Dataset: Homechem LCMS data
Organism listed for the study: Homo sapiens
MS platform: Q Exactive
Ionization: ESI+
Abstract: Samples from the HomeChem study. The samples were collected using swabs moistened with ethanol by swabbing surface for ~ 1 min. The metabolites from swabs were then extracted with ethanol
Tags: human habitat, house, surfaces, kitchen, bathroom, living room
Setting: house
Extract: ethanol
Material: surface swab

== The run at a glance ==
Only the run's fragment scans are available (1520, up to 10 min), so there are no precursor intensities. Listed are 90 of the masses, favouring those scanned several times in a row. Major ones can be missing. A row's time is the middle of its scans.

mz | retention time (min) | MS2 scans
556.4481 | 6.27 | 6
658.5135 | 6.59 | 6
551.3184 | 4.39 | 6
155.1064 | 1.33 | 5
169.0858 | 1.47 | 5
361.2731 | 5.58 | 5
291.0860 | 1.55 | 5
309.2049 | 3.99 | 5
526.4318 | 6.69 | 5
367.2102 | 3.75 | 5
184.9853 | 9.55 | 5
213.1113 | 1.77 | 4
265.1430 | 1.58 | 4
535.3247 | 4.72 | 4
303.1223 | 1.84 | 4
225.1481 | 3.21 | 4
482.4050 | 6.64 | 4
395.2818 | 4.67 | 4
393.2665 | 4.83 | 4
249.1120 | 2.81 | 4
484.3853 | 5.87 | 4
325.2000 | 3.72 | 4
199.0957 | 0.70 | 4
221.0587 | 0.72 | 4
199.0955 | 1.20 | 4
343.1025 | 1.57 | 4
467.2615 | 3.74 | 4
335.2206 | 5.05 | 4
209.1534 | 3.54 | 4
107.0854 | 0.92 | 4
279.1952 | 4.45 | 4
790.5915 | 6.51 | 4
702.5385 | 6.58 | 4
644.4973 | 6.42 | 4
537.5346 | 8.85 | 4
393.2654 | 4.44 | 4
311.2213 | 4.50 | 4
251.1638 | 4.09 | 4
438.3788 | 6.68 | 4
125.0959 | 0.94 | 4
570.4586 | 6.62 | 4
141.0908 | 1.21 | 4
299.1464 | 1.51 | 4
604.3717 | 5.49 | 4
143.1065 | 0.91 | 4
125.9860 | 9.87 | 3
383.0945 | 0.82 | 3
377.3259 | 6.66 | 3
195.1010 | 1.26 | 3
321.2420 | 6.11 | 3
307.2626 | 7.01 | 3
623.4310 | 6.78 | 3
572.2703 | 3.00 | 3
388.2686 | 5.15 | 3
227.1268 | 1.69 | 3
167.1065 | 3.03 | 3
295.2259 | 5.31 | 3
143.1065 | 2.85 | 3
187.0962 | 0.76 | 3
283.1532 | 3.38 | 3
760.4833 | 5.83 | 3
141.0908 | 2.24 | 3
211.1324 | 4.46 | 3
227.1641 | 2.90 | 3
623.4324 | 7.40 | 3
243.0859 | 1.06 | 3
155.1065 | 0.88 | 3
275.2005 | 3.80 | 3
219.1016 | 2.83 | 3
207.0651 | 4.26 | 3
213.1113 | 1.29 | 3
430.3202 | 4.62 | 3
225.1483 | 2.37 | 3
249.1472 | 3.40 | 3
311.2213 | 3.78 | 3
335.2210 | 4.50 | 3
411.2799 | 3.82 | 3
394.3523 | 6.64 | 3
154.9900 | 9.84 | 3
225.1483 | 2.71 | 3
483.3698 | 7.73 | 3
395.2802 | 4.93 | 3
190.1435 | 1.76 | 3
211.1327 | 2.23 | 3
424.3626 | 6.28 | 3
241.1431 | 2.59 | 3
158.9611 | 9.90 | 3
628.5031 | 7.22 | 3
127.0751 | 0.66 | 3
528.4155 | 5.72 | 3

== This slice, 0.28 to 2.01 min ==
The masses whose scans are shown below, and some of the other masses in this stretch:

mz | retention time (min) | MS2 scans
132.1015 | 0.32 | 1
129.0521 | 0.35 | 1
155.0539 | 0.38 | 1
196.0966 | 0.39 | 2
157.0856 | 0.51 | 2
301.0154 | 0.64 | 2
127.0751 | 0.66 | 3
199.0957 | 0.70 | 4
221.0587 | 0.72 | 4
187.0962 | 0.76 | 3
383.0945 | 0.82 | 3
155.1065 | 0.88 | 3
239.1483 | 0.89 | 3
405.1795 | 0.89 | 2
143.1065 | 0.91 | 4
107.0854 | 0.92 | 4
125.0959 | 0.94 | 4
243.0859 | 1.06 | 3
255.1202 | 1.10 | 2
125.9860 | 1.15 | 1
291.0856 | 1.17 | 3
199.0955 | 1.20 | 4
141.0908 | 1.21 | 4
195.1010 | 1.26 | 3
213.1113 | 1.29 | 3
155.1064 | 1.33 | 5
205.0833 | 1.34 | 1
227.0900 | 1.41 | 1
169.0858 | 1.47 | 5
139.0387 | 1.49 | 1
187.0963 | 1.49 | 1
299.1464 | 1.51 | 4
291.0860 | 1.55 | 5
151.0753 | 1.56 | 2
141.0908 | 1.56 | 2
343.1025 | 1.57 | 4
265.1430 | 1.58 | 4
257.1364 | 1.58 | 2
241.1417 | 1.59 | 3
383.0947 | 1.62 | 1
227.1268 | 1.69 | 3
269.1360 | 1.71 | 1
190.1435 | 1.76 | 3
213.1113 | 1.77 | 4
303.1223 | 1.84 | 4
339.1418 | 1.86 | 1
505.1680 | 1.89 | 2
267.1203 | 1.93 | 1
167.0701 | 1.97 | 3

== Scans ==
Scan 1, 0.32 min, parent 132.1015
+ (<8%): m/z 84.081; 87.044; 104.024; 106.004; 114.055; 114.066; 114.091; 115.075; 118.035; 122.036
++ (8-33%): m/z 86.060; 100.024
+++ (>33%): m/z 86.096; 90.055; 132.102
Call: Tentatively Leucine, CC(C)CC(N)C(=O)O or a related isomer (C6H13NO2, [M+H]+). Likely class: Carboxylic acids and derivatives.
Fragment ions: m/z 132.102 C6H14NO2+ precursor | m/z 90.055 C3H8NO2+ | m/z 87.044 C4H7O2+ | m/z 86.096 C5H12N+ | m/z 86.060 C4H8NO+

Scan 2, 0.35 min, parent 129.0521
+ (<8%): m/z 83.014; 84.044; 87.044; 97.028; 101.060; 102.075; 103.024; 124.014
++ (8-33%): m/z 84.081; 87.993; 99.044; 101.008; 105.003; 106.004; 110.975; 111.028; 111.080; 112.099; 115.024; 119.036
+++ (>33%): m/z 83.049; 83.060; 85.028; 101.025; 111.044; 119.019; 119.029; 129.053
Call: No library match. No formula scored well. Low-mass fragments fit 87.044 C4H7O2+, 85.028 C4H5O2+, 83.060 C4H7N2+.

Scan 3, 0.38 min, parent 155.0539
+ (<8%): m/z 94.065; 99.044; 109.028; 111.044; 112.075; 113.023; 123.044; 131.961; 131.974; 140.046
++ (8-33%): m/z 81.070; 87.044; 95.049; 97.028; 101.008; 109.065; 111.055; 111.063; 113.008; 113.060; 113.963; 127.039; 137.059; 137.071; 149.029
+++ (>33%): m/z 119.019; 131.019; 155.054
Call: Tentative composition C3H8N4NaO2+. This scan alone may not settle the call.

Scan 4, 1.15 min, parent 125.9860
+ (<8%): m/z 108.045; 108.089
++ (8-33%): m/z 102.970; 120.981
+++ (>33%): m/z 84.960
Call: Reads as calcium adduct ion (CaC3H4NO2+).

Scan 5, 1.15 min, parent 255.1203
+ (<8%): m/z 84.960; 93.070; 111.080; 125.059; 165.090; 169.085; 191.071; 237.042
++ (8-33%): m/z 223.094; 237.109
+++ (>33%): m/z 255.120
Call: Tentative composition C11H20NaO5+.
Fragment ions: m/z 255.120 C11H20NaO5+ precursor | m/z 237.109 C11H18NaO4+ | m/z 223.094 C10H16NaO4+ | m/z 169.085 C9H13O3+ | m/z 125.059 C7H9O2+ | m/z 111.080 C7H11O+ | m/z 93.070 C7H9+

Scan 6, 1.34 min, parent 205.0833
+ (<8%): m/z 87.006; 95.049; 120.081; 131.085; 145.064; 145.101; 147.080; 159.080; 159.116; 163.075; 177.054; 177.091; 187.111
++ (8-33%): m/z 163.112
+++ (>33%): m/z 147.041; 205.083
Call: Tentative composition C10H14NaO3+.
Fragment ions: m/z 205.083 C10H14NaO3+ precursor | m/z 147.080 C10H11O+ | m/z 147.041 C7H8NaO2+ | m/z 145.064 C10H9O+ | m/z 131.085 C10H11+
Structure candidates for C10H14O3 [M+Na]+, most likely first: 2,2,6-trimethyl-7,7a-dihydro-3aH-1,3-benzodioxol-4-one, CC1=CC(=O)C2OC(C)(C)OC2C1 (9%) | 2,2-dimethyl-4,4a,8,8a-tetrahydro-1,3-benzodioxin-5-one, CC1(C)OCC2C(=O)C=CCC2O1 (7%) | 5-[(4S)-2,2-dimethyl-1,3-dioxolan-4-yl]penta-2,4-dienal, CC1(C)OCC(C=CC=CC=O)O1 (6%) | 2,2,3a-trimethyl-4,7a-dihydro-1,3-benzodioxol-5-one, CC1(C)OC2C=CC(=O)CC2(C)O1 (4%) | 2,2,7a-trimethyl-3a,4-dihydro-1,3-benzodioxol-5-one, CC1(C)OC2CC(=O)C=CC2(C)O1 (3%) | other (71%)

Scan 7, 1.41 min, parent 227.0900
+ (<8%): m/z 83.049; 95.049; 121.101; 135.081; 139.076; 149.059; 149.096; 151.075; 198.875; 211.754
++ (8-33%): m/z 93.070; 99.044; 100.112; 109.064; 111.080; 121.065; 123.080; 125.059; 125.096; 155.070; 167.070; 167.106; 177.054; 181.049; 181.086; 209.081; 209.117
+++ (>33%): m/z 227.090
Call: Tentative composition C11H15O5+. This scan alone may not settle the call.
Fragment ions: m/z 227.090 C11H15O5+ precursor | m/z 209.081 C11H13O4+ | m/z 181.086 C10H13O3+ | m/z 181.049 C9H9O4+ | m/z 177.054 C10H9O3+ | m/z 167.070 C9H11O3+ | m/z 155.070 C8H11O3+ | m/z 151.075 C9H11O2+ | m/z 149.096 C10H13O+ | m/z 149.059 C9H9O2+ | m/z 125.059 C7H9O2+ | m/z 121.065 C8H9O+ | m/z 111.080 C7H11O+ | m/z 109.064 C7H9O+ | m/z 99.044 C5H7O2+ | m/z 95.049 C6H7O+ | m/z 93.070 C7H9+ | m/z 83.049 C5H7O+

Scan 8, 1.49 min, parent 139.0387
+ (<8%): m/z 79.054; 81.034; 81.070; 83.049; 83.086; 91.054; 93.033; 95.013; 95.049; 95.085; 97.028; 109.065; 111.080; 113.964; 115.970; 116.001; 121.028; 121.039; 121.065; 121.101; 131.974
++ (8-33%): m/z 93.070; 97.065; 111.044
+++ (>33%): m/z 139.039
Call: Ion formula C7H7O3+; adduct and structure open.

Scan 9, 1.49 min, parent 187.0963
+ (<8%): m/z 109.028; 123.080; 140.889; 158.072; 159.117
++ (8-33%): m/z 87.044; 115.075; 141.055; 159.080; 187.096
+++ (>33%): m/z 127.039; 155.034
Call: Tentative composition C9H15O4+.

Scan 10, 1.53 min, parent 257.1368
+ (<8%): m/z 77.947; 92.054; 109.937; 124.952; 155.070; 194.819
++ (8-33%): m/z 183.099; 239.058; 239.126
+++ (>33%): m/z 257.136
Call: Ion C11H22NaO5+, likely [M+Na]+ of C11H22O5; structure open. This scan alone may not settle the call.
Fragment ions: m/z 257.136 C11H22NaO5+ precursor | m/z 239.126 C11H20NaO4+ | m/z 183.099 C8H16NaO3+ | m/z 155.070 C8H11O3+

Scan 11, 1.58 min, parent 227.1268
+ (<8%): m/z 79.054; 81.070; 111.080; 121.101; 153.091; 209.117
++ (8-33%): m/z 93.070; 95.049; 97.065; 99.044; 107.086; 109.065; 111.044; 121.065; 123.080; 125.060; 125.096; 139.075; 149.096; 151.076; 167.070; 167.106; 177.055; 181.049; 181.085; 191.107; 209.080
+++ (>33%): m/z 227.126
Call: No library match. Ranked ion formulas (unconfirmed): C12H19O4+, score 0.80. If C12H19O4+: assigned product ions: 209.117 C12H17O3+, 191.107 C12H15O2+, 181.085 C10H13O3+, 167.106 C10H15O2+, 167.070 C9H11O3+, 153.091 C9H13O2+, 151.076 C9H11O2+, 149.096 C10H13O+, 139.075 C8H11O2+, 125.060 C7H9O2+, 121.065 C8H9O+, 111.080 C7H11O+, 111.044 C6H7O2+, 109.065 C7H9O+, 107.086 C8H11+, 99.044 C5H7O2+, 97.065 C6H9O+, 95.049 C6H7O+, 93.070 C7H9+, 81.070 C6H9+, 79.054 C6H7+. Neutral losses: H2O to 209.117, C2H6O to 181.085, C2H4O2 to 167.106, C6H10O4 to 81.070.

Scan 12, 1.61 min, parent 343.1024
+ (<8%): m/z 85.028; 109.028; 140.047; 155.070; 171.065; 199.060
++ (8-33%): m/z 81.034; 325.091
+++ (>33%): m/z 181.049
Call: Tentatively COc1cc(C(=O)OCC2OC(O)C(O)C(O)C2O)cc(OC)c1O or a related isomer (C15H20O10, [M+H-H2O]+). Likely class: Tannins.
Fragment ions: m/z 325.091 C15H17O8+ | m/z 181.049 C9H9O4+ | m/z 155.070 C8H11O3+ | m/z 109.028 C6H5O2+ | m/z 85.028 C4H5O2+ | m/z 81.034 C5H5O+

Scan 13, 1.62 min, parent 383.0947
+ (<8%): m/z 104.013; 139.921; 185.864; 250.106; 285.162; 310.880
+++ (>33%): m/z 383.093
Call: Tentative composition C15H20NaO10+. This scan alone may not settle the call.

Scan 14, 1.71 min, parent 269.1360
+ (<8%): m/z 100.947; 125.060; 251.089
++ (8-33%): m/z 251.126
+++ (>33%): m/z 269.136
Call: Tentative composition C12H22NaO5+. This scan alone may not settle the call.
Fragment ions: m/z 269.136 C12H22NaO5+ precursor | m/z 251.126 C12H20NaO4+ | m/z 125.060 C7H9O2+

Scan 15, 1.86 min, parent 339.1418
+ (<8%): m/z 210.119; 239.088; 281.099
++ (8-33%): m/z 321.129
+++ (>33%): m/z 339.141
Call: Tentative composition C15H24NaO7+.
Fragment ions: m/z 339.141 C15H24NaO7+ precursor | m/z 321.129 C15H22NaO6+ | m/z 281.099 C12H18NaO6+ | m/z 239.088 C10H16NaO5+

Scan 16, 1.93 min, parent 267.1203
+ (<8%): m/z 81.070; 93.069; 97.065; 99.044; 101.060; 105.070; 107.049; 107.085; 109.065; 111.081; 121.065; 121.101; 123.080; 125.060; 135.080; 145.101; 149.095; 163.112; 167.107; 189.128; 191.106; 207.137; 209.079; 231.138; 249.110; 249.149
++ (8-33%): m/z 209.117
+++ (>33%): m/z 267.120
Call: Ion C12H20NaO5+, likely [M+Na]+ of C12H20O5; structure open.
Fragment ions: m/z 267.120 C12H20NaO5+ precursor | m/z 249.110 C12H18NaO4+ | m/z 209.117 C12H17O3+ | m/z 209.079 C9H14NaO4+ | m/z 191.106 C12H15O2+ | m/z 167.107 C10H15O2+ | m/z 163.112 C11H15O+ | m/z 149.095 C10H13O+ | m/z 145.101 C11H13+ | m/z 125.060 C7H9O2+ | m/z 121.065 C8H9O+ | m/z 111.081 C7H11O+ | m/z 109.065 C7H9O+ | m/z 107.085 C8H11+ | m/z 107.049 C7H7O+ | m/z 105.070 C8H9+ | m/z 101.060 C5H9O2+ | m/z 99.044 C5H7O2+ | m/z 97.065 C6H9O+ | m/z 93.069 C7H9+ | m/z 81.070 C6H9+

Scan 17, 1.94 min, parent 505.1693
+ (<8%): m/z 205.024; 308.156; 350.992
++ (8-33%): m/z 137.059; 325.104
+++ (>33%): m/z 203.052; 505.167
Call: Tentatively Hovetrichoside A, COc1cc(C(CO)C(OC2OC(CO)C(O)C(O)C2O)c2ccc(O)c(OC)c2)ccc1O or a related isomer (C23H30O11, [M+Na]+). Likely class: Stilbenes.
Fragment ions: m/z 505.167 C23H30NaO11+ precursor | m/z 325.104 C17H18NaO5+ | m/z 203.052 C6H12NaO6+ | m/z 137.059 C8H9O2+

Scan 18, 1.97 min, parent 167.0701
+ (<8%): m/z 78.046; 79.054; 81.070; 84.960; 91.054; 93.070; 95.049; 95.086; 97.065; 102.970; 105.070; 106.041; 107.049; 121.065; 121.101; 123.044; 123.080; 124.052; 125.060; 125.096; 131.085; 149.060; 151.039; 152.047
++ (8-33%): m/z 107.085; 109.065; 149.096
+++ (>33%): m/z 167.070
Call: Ion C9H11O3+, likely [M+H]+ of C9H10O3; structure open.
Fragment ions: m/z 167.070 C9H11O3+ precursor | m/z 152.047 C8H8O3+• | m/z 151.039 C8H7O3+ | m/z 149.060 C9H9O2+ | m/z 125.060 C7H9O2+ | m/z 124.052 C7H8O2+• | m/z 123.044 C7H7O2+ | m/z 121.065 C8H9O+ | m/z 109.065 C7H9O+ | m/z 107.049 C7H7O+ | m/z 105.070 C8H9+ | m/z 97.065 C6H9O+ | m/z 95.086 C7H11+ | m/z 95.049 C6H7O+ | m/z 93.070 C7H9+ | m/z 91.054 C7H7+ | m/z 81.070 C6H9+ | m/z 79.054 C6H7+ | m/z 78.046 C6H6+•

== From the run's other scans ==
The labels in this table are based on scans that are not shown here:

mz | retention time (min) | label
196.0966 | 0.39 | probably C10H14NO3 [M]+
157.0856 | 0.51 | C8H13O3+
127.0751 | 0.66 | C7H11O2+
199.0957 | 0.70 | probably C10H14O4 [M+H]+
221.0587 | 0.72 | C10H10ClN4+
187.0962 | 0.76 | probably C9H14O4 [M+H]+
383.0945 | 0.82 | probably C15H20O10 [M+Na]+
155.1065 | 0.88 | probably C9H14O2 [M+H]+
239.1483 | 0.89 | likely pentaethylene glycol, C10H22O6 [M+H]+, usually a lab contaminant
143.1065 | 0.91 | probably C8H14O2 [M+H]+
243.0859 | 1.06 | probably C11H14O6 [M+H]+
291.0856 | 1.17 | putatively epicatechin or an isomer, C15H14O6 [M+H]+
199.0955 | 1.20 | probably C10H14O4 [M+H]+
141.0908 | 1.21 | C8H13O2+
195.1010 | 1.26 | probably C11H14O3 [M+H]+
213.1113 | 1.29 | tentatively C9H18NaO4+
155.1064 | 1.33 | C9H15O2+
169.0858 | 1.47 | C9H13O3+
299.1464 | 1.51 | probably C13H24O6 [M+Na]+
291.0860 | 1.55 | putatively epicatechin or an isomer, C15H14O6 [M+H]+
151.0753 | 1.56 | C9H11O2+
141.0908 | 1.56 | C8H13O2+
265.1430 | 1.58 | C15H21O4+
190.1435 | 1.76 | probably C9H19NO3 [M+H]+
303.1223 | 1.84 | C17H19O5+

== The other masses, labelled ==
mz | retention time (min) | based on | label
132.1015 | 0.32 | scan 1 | tentatively Leucine or an isomer, C6H13NO2 [M+H]+
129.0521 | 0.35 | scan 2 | not assigned
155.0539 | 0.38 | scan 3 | tentatively C3H8N4NaO2+
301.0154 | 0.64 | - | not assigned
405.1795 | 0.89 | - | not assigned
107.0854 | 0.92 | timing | probably [M+H-2H2O]+ of the molecule that gives 143.1065 (C8H14O2)
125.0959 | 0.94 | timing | probably [M+H-H2O]+ of the molecule that gives 143.1065 (C8H14O2)
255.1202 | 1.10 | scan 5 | tentatively C11H20NaO5+
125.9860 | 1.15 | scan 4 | probably a calcium adduct ion
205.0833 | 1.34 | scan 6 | tentatively C10H14NaO3+
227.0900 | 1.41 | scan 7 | tentatively C11H15O5+
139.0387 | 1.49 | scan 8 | probably C7H7O3+
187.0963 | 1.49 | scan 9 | tentatively C9H15O4+
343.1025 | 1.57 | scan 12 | tentatively COc1cc(C(=O)OCC2OC(O)C(O)C(O)C2O)cc(OC)c1O or an isomer, C15H20O10 [M+H-H2O]+
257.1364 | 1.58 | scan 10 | probably C11H22O5 [M+Na]+
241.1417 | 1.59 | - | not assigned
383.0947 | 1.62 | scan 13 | tentatively C15H20NaO10+
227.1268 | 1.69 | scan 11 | not assigned
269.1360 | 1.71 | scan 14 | tentatively C12H22NaO5+
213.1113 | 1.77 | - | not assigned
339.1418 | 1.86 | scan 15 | tentatively C15H24NaO7+
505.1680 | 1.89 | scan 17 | tentatively Hovetrichoside A or an isomer, C23H30O11 [M+Na]+
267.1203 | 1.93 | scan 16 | probably C12H20O5 [M+Na]+
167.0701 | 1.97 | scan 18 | probably C9H10O3 [M+H]+

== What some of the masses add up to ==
- At 0.91 min, 3 masses probably come from one molecule, C8H14O2: 143.1065 [M+H]+, 125.0959 [M+H-H2O]+ and 107.0854 [M+H-2H2O]+.